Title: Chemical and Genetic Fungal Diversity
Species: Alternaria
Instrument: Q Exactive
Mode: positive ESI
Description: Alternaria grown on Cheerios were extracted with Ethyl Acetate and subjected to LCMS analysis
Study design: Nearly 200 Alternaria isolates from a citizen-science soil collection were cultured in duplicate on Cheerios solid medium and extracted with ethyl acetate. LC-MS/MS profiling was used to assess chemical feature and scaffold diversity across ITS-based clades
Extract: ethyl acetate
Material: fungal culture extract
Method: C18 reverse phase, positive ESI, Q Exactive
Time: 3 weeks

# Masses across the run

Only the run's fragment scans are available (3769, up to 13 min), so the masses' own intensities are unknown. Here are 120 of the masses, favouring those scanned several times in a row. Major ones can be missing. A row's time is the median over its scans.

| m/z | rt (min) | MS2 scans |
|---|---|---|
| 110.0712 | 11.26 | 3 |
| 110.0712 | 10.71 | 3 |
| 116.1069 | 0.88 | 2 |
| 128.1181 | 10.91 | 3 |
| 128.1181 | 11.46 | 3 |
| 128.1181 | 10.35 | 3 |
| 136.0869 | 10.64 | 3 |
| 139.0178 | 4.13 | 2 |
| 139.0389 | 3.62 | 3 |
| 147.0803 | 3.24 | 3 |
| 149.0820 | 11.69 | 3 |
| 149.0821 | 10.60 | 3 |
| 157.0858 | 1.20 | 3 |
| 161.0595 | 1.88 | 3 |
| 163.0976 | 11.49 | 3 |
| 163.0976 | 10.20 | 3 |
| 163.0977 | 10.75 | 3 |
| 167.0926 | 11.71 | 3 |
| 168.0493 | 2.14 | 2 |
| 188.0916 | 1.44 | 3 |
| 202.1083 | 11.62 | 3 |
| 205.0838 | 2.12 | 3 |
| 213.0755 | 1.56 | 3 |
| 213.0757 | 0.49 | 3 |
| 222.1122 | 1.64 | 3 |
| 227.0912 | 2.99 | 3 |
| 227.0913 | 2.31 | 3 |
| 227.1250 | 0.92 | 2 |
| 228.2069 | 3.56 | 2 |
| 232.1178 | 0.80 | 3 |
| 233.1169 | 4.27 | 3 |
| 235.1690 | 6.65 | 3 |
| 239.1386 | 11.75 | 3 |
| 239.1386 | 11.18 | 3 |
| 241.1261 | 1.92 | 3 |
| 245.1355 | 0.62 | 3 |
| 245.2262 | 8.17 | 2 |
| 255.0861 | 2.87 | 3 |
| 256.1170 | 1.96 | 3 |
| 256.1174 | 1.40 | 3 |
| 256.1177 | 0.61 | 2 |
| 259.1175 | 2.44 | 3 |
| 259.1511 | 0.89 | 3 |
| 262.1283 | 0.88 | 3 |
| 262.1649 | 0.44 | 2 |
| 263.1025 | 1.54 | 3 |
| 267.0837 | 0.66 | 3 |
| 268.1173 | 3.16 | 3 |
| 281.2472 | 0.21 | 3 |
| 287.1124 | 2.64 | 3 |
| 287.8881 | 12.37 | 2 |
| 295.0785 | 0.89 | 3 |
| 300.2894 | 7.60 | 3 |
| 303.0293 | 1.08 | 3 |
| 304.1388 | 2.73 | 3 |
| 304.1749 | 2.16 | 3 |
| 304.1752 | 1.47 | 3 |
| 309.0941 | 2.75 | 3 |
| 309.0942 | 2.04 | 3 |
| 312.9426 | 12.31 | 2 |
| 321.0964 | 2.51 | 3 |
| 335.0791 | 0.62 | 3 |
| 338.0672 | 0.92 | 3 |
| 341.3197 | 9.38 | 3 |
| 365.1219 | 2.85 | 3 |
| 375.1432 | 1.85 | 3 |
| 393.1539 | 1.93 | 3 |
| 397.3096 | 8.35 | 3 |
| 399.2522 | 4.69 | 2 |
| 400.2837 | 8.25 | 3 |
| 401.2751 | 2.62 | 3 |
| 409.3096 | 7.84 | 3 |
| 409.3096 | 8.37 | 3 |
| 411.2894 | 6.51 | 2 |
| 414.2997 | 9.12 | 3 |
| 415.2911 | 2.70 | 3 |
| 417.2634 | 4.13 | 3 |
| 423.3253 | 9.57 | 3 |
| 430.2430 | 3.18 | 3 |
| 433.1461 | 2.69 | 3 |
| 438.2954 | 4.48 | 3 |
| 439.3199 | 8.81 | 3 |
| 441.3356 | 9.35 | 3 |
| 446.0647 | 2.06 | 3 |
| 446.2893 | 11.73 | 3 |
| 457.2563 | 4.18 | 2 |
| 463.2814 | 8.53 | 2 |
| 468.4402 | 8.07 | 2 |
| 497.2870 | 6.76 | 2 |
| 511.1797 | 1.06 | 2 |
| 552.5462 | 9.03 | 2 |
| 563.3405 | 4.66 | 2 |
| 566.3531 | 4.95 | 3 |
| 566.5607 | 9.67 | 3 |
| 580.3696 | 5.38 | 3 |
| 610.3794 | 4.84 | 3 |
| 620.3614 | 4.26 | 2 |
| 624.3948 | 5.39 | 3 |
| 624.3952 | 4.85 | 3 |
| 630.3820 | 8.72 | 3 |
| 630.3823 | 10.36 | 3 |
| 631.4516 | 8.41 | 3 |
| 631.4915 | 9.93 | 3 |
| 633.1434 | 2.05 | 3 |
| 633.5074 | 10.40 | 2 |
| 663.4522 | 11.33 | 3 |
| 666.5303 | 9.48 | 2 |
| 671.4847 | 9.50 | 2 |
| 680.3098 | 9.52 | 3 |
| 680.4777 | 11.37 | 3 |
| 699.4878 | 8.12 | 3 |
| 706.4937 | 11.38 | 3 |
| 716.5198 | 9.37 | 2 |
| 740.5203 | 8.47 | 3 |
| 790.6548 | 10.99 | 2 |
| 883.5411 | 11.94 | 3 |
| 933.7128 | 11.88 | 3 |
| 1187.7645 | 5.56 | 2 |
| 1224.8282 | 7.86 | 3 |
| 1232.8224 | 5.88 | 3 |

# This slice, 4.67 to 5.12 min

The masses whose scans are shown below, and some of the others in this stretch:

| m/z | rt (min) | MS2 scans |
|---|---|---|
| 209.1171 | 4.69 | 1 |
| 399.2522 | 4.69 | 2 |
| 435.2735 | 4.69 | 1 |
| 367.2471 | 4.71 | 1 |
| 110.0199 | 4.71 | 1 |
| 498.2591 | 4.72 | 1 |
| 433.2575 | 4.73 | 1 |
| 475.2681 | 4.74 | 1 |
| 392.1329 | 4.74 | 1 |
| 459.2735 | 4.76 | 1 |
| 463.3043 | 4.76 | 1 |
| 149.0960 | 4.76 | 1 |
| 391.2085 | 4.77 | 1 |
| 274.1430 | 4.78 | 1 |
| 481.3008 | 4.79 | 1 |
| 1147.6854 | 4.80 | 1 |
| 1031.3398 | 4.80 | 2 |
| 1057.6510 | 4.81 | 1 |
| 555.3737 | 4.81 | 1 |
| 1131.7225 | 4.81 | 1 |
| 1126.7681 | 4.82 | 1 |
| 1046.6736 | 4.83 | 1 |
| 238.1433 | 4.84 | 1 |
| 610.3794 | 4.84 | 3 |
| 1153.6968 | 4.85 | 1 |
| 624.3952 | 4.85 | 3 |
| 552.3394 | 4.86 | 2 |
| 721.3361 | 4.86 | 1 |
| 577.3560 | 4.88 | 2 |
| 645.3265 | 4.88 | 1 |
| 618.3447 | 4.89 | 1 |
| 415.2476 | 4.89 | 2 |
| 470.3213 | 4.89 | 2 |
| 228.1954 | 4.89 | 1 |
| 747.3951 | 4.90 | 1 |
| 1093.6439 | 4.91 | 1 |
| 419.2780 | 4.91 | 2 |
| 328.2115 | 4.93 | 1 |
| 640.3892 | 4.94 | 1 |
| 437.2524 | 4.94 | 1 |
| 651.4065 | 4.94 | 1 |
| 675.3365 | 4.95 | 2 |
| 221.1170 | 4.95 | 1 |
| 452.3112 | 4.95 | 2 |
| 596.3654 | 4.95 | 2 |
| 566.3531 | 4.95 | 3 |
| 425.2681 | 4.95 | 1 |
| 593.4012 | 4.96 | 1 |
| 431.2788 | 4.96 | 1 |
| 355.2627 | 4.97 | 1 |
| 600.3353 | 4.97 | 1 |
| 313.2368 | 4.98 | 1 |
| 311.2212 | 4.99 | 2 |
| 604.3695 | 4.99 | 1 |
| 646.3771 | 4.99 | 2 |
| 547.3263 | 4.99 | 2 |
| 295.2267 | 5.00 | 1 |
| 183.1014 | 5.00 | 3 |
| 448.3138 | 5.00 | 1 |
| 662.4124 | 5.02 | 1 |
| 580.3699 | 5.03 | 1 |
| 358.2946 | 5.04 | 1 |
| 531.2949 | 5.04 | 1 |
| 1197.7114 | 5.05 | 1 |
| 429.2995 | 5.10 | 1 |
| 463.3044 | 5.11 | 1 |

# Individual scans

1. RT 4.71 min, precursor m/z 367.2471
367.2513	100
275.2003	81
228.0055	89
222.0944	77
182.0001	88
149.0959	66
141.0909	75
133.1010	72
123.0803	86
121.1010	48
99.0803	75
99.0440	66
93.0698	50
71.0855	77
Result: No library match. No formula scored well. Fragments with one fitting formula: 149.0959 C10H13O+, 141.0909 C8H13O2+, 133.1010 C10H13+, 123.0803 C8H11O+, 99.0803 C6H11O+, 99.0440 C5H7O2+, 93.0698 C7H9+, 71.0855 C5H11+.

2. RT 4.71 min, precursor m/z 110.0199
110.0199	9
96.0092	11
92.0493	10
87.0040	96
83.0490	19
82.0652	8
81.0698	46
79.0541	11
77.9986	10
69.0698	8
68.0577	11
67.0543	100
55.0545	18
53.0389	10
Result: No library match. No formula scored well.

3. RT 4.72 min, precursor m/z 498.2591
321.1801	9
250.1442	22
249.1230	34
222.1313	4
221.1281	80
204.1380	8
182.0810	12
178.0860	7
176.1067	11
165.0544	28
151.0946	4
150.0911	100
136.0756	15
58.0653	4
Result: C27H36N3O6+; most likely C27H35N3O6 as [M+H]+. No structure assigned. (p = 0.99).
Peaks: 58.0653 C3H8N+; 136.0756 C8H10NO+; 150.0911 C9H12NO+; 165.0544 C9H9O3+; 176.1067 C11H14NO+; 178.0860 C10H12NO2+; 182.0810 C9H12NO3+; 204.1380 C13H18NO+; 221.1281 C12H17N2O2+; 249.1230 C13H17N2O3+; 250.1442 C14H20NO3+; 321.1801 C17H25N2O4+
Chance of each structure for C27H35N3O6 [M+H]+: COc1ccc(CC(N)C(=O)NC(C)C(=O)NC(Cc2ccc(OCC=C(C)C)cc2)C(=O)O)cc1 (in silico): 11%; not listed: 89%

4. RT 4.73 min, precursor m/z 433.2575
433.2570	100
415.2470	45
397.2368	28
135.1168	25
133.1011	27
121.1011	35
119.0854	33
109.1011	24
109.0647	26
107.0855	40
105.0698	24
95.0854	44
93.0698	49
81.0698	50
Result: Ion formula C25H37O6+; adduct and structure open. (p = 1.00).
Peaks: 81.0698 C6H9+; 93.0698 C7H9+; 95.0854 C7H11+; 105.0698 C8H9+; 107.0855 C8H11+; 109.0647 C7H9O+; 109.1011 C8H13+; 119.0854 C9H11+; 133.1011 C10H13+; 135.1168 C10H15+; 397.2368 C25H33O4+; 415.2470 C25H35O5+; 433.2570 precursor

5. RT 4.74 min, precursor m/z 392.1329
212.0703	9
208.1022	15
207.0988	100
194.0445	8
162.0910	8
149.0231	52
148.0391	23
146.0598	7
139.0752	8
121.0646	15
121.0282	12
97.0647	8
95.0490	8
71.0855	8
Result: Tentative composition C19H22NO8+. Some main peaks are unassigned, so the spectrum may be mixed.

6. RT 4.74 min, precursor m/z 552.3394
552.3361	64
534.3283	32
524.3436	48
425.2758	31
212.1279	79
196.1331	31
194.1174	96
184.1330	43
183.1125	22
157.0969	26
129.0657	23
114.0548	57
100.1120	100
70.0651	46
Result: C27H46N5O7+; most likely C27H45N5O7 as [M+H]+. No structure assigned. (p = 0.93). Class: Peptidomimetics.
Peaks: 70.0651 C4H8N+; 100.1120 C6H14N+; 114.0548 C5H8NO2+; 129.0657 C5H9N2O2+; 157.0969 C7H13N2O2+; 183.1125 C9H15N2O2+; 184.1330 C10H18NO2+; 194.1174 C11H16NO2+; 196.1331 C11H18NO2+; 212.1279 C11H18NO3+; 425.2758 C21H37N4O5+; 524.3436 C26H46N5O6+; 534.3283 C27H44N5O6+; 552.3361 precursor
Chance of each structure for C27H45N5O7 [M+H]+: CCC(C)C1NC(=O)C2CCCN2C(=O)C(CC(C)C)OC(=O)CCNC(=O)C(C)N(C)C(=O)C(C)NC1=O (in silico): 11%; desmethyldestruxin B2, CCC1NC(=O)C2CCCN2C(=O)C(CC(C)C)OC(=O)CCNC(=O)C(C)N(C)C(=O)C(C(C)C)NC1=O: 7%; not listed: 82%

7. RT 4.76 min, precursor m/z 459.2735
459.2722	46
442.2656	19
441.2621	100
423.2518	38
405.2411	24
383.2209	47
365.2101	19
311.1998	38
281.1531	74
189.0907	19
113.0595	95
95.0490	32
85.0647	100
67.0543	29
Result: Ion formula C27H39O6+; adduct and structure open. (p = 1.00).
Peaks: 67.0543 C5H7+; 85.0647 C5H9O+; 95.0490 C6H7O+; 113.0595 C6H9O2+; 189.0907 C12H13O2+; 281.1531 C19H21O2+; 311.1998 C21H27O2+; 365.2101 C24H29O3+; 383.2209 C24H31O4+; 405.2411 C27H33O3+; 423.2518 C27H35O4+; 441.2621 C27H37O5+; 459.2722 precursor

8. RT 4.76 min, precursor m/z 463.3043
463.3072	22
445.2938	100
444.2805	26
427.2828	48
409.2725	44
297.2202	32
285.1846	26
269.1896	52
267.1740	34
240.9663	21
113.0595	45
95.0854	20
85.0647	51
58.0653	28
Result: Ion formula C27H43O6+; adduct and structure open. (p = 0.98).
Peaks: 85.0647 C5H9O+; 95.0854 C7H11+; 113.0595 C6H9O2+; 269.1896 C19H25O+; 285.1846 C19H25O2+; 297.2202 C21H29O+; 409.2725 C27H37O3+; 427.2828 C27H39O4+; 445.2938 C27H41O5+; 463.3072 precursor

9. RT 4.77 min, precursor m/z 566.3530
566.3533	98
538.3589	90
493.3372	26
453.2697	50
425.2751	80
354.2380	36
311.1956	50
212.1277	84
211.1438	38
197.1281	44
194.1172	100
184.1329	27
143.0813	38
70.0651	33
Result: C28H48N5O7+; most likely C28H47N5O7 as [M+H]+. No structure assigned. (p = 0.96). Class: Peptidomimetics.
Peaks: 70.0651 C4H8N+; 143.0813 C6H11N2O2+; 184.1329 C10H18NO2+; 194.1172 C11H16NO2+; 197.1281 C10H17N2O2+; 211.1438 C11H19N2O2+; 212.1277 C11H18NO3+; 311.1956 C16H27N2O4+; 354.2380 C18H32N3O4+; 425.2751 C21H37N4O5+; 453.2697 C22H37N4O6+; 493.3372 C26H45N4O5+; 538.3589 C27H48N5O6+; 566.3533 precursor
Chance of each structure for C28H47N5O7 [M+H]+: CCC(C)C1NC(=O)C2CCCN2C(=O)C(CC(C)C)OC(=O)CCNC(=O)C(C)NC(=O)C(C(C)C)NC1=O: 43%; CCC(C)C1NC(=O)C2CCCN2C(=O)C(C(C)CC)OC(=O)CCNC(=O)C(C)NC(=O)C(C(C)C)NC1=O: 5%; not listed: 52%

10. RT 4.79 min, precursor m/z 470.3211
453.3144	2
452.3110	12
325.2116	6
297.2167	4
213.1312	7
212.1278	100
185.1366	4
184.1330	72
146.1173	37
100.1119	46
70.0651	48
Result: C24H44N3O6+; most likely C24H43N3O6 as [M+H]+. No structure assigned. (p = 0.81). Class: Carboxylic acids and derivatives.
Peaks: 70.0651 C4H8N+; 100.1119 C6H14N+; 146.1173 C7H16NO2+; 184.1330 C10H18NO2+; 212.1278 C11H18NO3+; 297.2167 C16H29N2O3+; 325.2116 C17H29N2O4+; 452.3110 C24H42N3O5+

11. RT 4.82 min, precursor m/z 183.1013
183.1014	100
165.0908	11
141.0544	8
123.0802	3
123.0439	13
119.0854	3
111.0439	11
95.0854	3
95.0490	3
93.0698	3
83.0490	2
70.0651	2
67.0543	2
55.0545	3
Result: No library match. No formula scored well. Neutral losses: H2O to 165.0908, C3H6 to 141.0544, C2H4O2 to 123.0802, CH2O2 + H2O to 119.0854. Fragments with one fitting formula: 141.0544 C7H9O3+, 123.0802 C8H11O+, 123.0439 C7H7O2+, 119.0854 C9H11+, 111.0439 C6H7O2+, 95.0854 C7H11+, 95.0490 C6H7O+, 93.0698 C7H9+, 83.0490 C5H7O+, 67.0543 C5H7+, 55.0545 C4H7+.

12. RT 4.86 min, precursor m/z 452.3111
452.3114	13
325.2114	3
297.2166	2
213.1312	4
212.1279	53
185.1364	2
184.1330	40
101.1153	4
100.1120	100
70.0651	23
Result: Comes out with scan 10, and the two masses fit one molecule, C24H43N3O6, as [M+H]+ there and [M+H-H2O]+ here. The ion is then C24H42N3O5+.
Peaks: 70.0651 C4H8N+; 100.1120 C6H14N+; 184.1330 C10H18NO2+; 212.1279 C11H18NO3+; 452.3114 precursor

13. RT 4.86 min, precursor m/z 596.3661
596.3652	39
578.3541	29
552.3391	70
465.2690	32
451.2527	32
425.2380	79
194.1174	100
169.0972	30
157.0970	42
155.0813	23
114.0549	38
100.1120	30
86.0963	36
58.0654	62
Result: [M+H]+ of C29H49N5O8; probably Destruxin F, CCC(C)C1NC(=O)C2CCCN2C(=O)C(CC(C)O)OC(=O)CCNC(=O)C(C)N(C)C(=O)C(C(C)C)N(C)C1=O or a near isomer. (p = 0.81). Class: Peptidomimetics.
Peaks: 58.0654 C3H8N+; 86.0963 C5H12N+; 100.1120 C6H14N+; 114.0549 C5H8NO2+; 155.0813 C7H11N2O2+; 157.0970 C7H13N2O2+; 169.0972 C8H13N2O2+; 194.1174 C11H16NO2+; 425.2380 C20H33N4O6+; 465.2690 C23H37N4O6+; 552.3391 C27H46N5O7+; 578.3541 C29H48N5O7+; 596.3652 precursor

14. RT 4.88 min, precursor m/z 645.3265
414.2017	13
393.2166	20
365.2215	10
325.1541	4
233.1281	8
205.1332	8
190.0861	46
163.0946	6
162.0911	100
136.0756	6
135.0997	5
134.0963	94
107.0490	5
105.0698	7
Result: Tentative composition C31H50KN4O8+. This ion alone may not settle the call. (p = 0.72).
Peaks: 105.0698 C8H9+; 107.0490 C7H7O+; 134.0963 C9H12N+; 136.0756 C8H10NO+; 162.0911 C10H12NO+; 190.0861 C11H12NO2+; 205.1332 C12H17N2O+; 233.1281 C13H17N2O2+; 325.1541 C19H21N2O3+; 365.2215 C23H29N2O2+; 393.2166 C22H32KN3O+•; 414.2017 C22H28N3O5+

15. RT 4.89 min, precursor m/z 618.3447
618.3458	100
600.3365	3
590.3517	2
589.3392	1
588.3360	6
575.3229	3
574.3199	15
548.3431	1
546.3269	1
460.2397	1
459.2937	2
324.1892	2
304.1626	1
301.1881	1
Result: C29H49N5NaO8+; most likely C29H49N5O8 as [M+Na]+. No structure assigned. (p = 0.94). Class: Peptidomimetics.
Peaks: 301.1881 C16H26N2NaO2+; 304.1626 C14H23N3NaO3+; 324.1892 C14H27N3NaO4+; 574.3199 C27H45N5NaO7+; 588.3360 C28H47N5NaO7+; 590.3517 C28H49N5NaO7+; 600.3365 C29H47N5NaO7+; 618.3458 precursor

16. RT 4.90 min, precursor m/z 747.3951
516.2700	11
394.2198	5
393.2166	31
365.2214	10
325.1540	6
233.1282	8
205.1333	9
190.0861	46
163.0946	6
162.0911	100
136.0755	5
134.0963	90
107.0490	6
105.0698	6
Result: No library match. Ranked ion formulas (unconfirmed): C41H55N4O9+ 0.11. Fragments with one fitting formula: 134.0963 C9H12N+, 107.0490 C7H7O+, 105.0698 C8H9+.

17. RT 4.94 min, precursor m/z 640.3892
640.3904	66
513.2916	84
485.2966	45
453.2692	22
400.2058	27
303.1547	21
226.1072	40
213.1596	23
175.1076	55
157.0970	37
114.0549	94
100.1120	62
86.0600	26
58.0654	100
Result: C31H54N5O9+; most likely C31H53N5O9 as [M+H]+. No structure assigned. (p = 1.00). Class: Peptidomimetics.
Peaks: 58.0654 C3H8N+; 86.0600 C4H8NO+; 100.1120 C6H14N+; 114.0549 C5H8NO2+; 157.0970 C7H13N2O2+; 175.1076 C7H15N2O3+; 213.1596 C11H21N2O2+; 226.1072 C11H16NO4+; 303.1547 C13H23N2O6+; 453.2692 C22H37N4O6+; 485.2966 C23H41N4O7+; 513.2916 C24H41N4O8+; 640.3904 precursor

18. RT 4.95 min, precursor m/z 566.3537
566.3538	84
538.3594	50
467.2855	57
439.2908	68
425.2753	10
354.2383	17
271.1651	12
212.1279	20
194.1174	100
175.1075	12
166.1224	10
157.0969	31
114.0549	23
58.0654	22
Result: [M+H]+ of C28H47N5O7; a weak lead is CCC1OC(=O)CCNC(=O)C(C)N(C)C(=O)C(C(C)C)N(C)C(=O)C(C(C)CC)NC(=O)C2CCCN2C1=O or something close to it. (p = 0.52). Class: Peptidomimetics.
Peaks: 58.0654 C3H8N+; 114.0549 C5H8NO2+; 157.0969 C7H13N2O2+; 166.1224 C10H16NO+; 175.1075 C7H15N2O3+; 194.1174 C11H16NO2+; 212.1279 C11H18NO3+; 271.1651 C13H23N2O4+; 354.2383 C18H32N3O4+; 425.2753 C21H37N4O5+; 439.2908 C22H39N4O5+; 467.2855 C23H39N4O6+; 538.3594 C27H48N5O6+; 566.3538 precursor

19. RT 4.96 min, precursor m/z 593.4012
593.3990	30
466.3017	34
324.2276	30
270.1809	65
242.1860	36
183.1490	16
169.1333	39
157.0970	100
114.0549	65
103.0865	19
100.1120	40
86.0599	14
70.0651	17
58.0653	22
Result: C30H53N6O6+; most likely C30H52N6O6 as [M+H]+. No structure assigned. (p = 0.99).
Peaks: 58.0653 C3H8N+; 70.0651 C4H8N+; 86.0599 C4H8NO+; 100.1120 C6H14N+; 103.0865 C4H11N2O+; 114.0549 C5H8NO2+; 157.0970 C7H13N2O2+; 169.1333 C9H17N2O+; 183.1490 C10H19N2O+; 242.1860 C12H24N3O2+; 270.1809 C13H24N3O3+; 324.2276 C17H30N3O3+; 466.3017 C23H40N5O5+; 593.3990 precursor

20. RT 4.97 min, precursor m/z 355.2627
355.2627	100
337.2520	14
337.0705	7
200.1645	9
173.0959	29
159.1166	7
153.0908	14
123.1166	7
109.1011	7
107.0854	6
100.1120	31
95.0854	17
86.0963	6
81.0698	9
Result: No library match. No formula scored well. Neutral losses: H2O to 337.2520. Fragments with one fitting formula: 159.1166 C12H15+, 123.1166 C9H15+, 109.1011 C8H13+, 107.0854 C8H11+, 100.1120 C6H14N+, 95.0854 C7H11+, 86.0963 C5H12N+, 81.0698 C6H9+.

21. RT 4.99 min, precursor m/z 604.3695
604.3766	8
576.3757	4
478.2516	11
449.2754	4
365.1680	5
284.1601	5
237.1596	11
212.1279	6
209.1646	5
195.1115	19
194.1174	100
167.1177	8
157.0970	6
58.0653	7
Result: Tentative composition C31H50N5O7+. (p = 0.56).
Peaks: 58.0653 C3H8N+; 157.0970 C7H13N2O2+; 167.1177 C9H15N2O+; 194.1174 C11H16NO2+; 195.1115 C8H13N5O+•; 209.1646 C12H21N2O+; 212.1279 C11H18NO3+; 237.1596 C13H21N2O2+; 284.1601 C13H22N3O4+; 449.2754 C23H37N4O5+; 576.3757 C30H50N5O6+; 604.3766 precursor

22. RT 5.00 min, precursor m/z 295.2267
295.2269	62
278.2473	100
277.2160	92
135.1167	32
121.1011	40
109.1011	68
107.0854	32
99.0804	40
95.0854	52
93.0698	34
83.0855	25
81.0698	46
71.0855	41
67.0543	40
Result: Ion formula C18H31O3+; adduct and structure open. (p = 1.00).
Peaks: 67.0543 C5H7+; 71.0855 C5H11+; 81.0698 C6H9+; 83.0855 C6H11+; 93.0698 C7H9+; 95.0854 C7H11+; 99.0804 C6H11O+; 107.0854 C8H11+; 109.1011 C8H13+; 135.1167 C10H15+; 277.2160 C18H29O2+; 295.2269 precursor

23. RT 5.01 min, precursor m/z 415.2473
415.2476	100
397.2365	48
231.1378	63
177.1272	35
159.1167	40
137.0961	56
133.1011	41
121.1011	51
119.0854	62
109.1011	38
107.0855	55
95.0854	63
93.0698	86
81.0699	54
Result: Ion formula C25H35O5+; adduct and structure open. (p = 0.98).
Peaks: 81.0699 C6H9+; 93.0698 C7H9+; 95.0854 C7H11+; 107.0855 C8H11+; 109.1011 C8H13+; 119.0854 C9H11+; 133.1011 C10H13+; 137.0961 C9H13O+; 159.1167 C12H15+; 177.1272 C12H17O+; 231.1378 C15H19O2+; 397.2365 C25H33O4+; 415.2476 precursor

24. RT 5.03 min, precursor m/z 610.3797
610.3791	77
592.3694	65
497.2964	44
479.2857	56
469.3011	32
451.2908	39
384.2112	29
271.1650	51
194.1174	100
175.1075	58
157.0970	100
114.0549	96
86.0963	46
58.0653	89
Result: [M+H]+ of C30H51N5O8; a weak lead is Hydroxydestruxin B, CCC(C)C1NC(=O)C2CCCN2C(=O)C(CC(C)(C)O)OC(=O)CCNC(=O)C(C)N(C)C(=O)C(C(C)C)N(C)C1=O or something close to it. (p = 0.51).
Peaks: 58.0653 C3H8N+; 86.0963 C5H12N+; 114.0549 C5H8NO2+; 157.0970 C7H13N2O2+; 175.1075 C7H15N2O3+; 194.1174 C11H16NO2+; 271.1650 C13H23N2O4+; 384.2112 C18H30N3O6+; 451.2908 C23H39N4O5+; 469.3011 C23H41N4O6+; 479.2857 C24H39N4O6+; 497.2964 C24H41N4O7+; 592.3694 C30H50N5O7+; 610.3791 precursor

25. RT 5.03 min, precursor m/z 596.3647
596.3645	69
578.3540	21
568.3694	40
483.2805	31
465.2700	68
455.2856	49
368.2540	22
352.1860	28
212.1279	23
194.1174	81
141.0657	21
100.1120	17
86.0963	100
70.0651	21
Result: C29H50N5O8+; most likely C29H49N5O8 as [M+H]+. No structure assigned. (p = 0.99). Class: Peptidomimetics.
Peaks: 70.0651 C4H8N+; 86.0963 C5H12N+; 100.1120 C6H14N+; 141.0657 C6H9N2O2+; 194.1174 C11H16NO2+; 212.1279 C11H18NO3+; 352.1860 C17H26N3O5+; 368.2540 C19H34N3O4+; 455.2856 C22H39N4O6+; 465.2700 C23H37N4O6+; 483.2805 C23H39N4O7+; 568.3694 C28H50N5O7+; 578.3540 C29H48N5O7+; 596.3645 precursor
Chance of each structure for C29H49N5O8 [M+H]+: CCC(C)C1NC(=O)C2CCCN2C(=O)C(CC(C)C)OC(=O)CCNC(=O)C(CO)NC(=O)C(C(C)C)N(C)C1=O (in silico): 7%; CCC(C)C1NC(=O)C2CCCN2C(=O)C(C(C)CC)OC(=O)CCNC(=O)C(CO)NC(=O)C(C(C)C)N(C)C1=O (in silico): 5%; not listed: 88%

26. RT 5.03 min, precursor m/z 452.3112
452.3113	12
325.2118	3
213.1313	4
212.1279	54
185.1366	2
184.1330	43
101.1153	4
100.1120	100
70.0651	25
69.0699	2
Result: This mass peaks at the same time as that of scan 10, and the two masses fit one molecule, C24H43N3O6, as [M+H]+ there and [M+H-H2O]+ here. The ion is then C24H42N3O5+.
Peaks: 70.0651 C4H8N+; 100.1120 C6H14N+; 184.1330 C10H18NO2+; 212.1279 C11H18NO3+; 452.3113 precursor

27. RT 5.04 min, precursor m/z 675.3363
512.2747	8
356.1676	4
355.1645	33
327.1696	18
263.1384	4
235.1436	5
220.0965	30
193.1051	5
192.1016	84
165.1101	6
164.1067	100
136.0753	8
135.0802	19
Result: Tentative composition C37H47N4O8+. (p = 0.51).
Peaks: 135.0802 C9H11O+; 136.0753 C8H10NO+; 164.1067 C10H14NO+; 192.1016 C11H14NO2+; 220.0965 C12H14NO3+; 235.1436 C13H19N2O2+; 263.1384 C14H19N2O3+; 327.1696 C19H23N2O3+; 355.1645 C20H23N2O4+; 512.2747 C28H38N3O6+

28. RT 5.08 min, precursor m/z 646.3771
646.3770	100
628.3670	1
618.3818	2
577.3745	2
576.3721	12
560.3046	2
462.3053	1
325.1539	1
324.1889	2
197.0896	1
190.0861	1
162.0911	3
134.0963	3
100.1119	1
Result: Tentative composition C31H53N5NaO8+. (p = 0.73).
Peaks: 100.1119 C6H14N+; 134.0963 C9H12N+; 162.0911 C10H12NO+; 190.0861 C11H12NO2+; 197.0896 C7H14N2NaO3+; 324.1889 C14H27N3NaO4+; 325.1539 C19H21N2O3+; 560.3046 C26H43N5NaO7+; 576.3721 C28H51N5NaO6+; 618.3818 C30H53N5NaO7+; 628.3670 C31H51N5NaO7+; 646.3770 precursor
Chance of each structure for C31H53N5O8 [M+Na]+: CCC(C)C1NC(=O)C2CCCN2C(=O)C(CC(C)(C)O)OC(=O)CCNC(=O)C(C)N(C)C(=O)C(C(C)CC)N(C)C1=O: 15%; CCC(C)C1N=C(O)C2CCCN2C(=O)C(C(O)C(C)C)OC(=O)CCN=C(O)C(C)N(C)C(=O)C(C(C)CC)N(C)C1=O (in silico): 3%; not listed: 82%

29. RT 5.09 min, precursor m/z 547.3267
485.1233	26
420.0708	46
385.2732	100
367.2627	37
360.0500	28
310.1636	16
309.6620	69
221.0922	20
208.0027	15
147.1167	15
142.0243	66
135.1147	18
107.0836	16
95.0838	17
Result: Ion formula C31H47O8+; adduct and structure open. This scan alone may not settle the call. Some main peaks are unassigned, so the spectrum may be mixed.

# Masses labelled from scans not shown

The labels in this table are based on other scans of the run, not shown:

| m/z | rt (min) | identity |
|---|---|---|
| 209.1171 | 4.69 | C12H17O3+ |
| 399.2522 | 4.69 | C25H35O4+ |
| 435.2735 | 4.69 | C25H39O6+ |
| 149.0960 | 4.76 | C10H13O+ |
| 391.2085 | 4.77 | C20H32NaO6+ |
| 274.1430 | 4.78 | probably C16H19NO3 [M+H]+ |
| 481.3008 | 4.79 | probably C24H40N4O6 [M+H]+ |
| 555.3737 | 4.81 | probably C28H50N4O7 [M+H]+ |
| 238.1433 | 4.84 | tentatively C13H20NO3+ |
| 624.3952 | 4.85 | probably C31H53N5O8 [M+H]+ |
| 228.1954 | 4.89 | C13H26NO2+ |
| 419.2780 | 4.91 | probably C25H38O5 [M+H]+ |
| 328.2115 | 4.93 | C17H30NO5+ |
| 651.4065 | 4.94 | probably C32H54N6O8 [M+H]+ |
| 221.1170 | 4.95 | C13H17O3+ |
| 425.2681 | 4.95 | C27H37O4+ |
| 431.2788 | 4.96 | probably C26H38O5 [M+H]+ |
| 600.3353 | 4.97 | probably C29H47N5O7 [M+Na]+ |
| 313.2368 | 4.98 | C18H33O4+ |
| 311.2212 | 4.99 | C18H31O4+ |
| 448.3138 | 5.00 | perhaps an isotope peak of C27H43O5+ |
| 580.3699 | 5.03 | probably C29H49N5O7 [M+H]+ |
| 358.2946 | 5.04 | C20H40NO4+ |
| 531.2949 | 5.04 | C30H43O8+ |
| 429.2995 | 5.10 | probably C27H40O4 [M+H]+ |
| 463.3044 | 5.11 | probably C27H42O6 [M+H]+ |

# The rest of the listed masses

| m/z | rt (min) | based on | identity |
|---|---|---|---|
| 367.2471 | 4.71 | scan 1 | no label |
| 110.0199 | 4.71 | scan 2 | no label |
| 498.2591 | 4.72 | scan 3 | probably C27H35N3O6 [M+H]+ |
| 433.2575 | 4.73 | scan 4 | C25H37O6+ |
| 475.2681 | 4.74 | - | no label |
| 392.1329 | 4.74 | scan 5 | tentatively C19H22NO8+ (the spectrum may be mixed) |
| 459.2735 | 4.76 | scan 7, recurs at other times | C27H39O6+ (perhaps background, or a peak's tail) |
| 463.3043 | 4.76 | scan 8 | C27H43O6+ |
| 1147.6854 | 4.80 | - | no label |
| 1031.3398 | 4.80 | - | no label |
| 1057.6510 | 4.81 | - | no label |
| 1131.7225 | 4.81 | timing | probably [2M+Na]+ of the molecule that gives 555.3737 (C28H50N4O7) |
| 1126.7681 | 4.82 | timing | probably [2M+NH4]+ of the molecule that gives 555.3737 (C28H50N4O7) |
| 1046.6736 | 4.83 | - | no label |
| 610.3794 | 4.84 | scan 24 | tentatively Hydroxydestruxin B or an isomer, C30H51N5O8 [M+H]+ |
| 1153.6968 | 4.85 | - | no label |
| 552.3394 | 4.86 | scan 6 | probably C27H45N5O7 [M+H]+ |
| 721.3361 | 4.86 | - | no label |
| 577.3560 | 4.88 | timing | probably [M+Na]+ of the molecule that gives 555.3737 (C28H50N4O7) |
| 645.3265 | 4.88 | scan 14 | tentatively C31H50KN4O8+ |
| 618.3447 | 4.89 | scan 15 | probably C29H49N5O8 [M+Na]+ |
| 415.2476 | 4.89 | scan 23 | C25H35O5+ |
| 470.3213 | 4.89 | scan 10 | probably C24H43N3O6 [M+H]+ |
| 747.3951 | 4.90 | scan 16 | no label |
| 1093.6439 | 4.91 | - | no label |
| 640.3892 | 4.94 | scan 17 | probably C31H53N5O9 [M+H]+ |
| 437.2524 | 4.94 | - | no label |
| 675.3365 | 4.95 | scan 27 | tentatively C37H47N4O8+ |
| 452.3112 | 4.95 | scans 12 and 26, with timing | probably [M+H-H2O]+ of the molecule that gives 470.3213 (C24H43N3O6) |
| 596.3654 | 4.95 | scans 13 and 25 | likely Destruxin F or an isomer, C29H49N5O8 [M+H]+ |
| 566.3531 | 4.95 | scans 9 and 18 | tentatively CCC1OC(=O)CCNC(=O)C(C)N(C)C(=O)C(C(C)C)N(C)C(=O)C(C(C)CC)NC(=O)C2CCCN2C1=O or an isomer, C28H47N5O7 [M+H]+ |
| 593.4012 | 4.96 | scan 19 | probably C30H52N6O6 [M+H]+ |
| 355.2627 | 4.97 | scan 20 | no label |
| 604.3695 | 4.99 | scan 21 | tentatively C31H50N5O7+ |
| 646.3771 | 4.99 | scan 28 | tentatively C31H53N5NaO8+ |
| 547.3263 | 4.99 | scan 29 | probably C31H47O8+ (the spectrum may be mixed) |
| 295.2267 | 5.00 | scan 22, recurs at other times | C18H31O3+ (perhaps background, or a peak's tail) |
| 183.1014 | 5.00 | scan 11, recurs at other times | no label (perhaps background, or a peak's tail) |
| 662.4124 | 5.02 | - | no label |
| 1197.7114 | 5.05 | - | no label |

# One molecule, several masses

- At 4.81 min, 4 masses probably come from one molecule, C28H50N4O7: 555.3737 [M+H]+, 577.3560 [M+Na]+, 1131.7225 [2M+Na]+ and 1126.7681 [2M+NH4]+.
- At 4.89 min, 2 masses probably come from one molecule, C24H43N3O6: 470.3213 [M+H]+ and 452.3112 [M+H-H2O]+.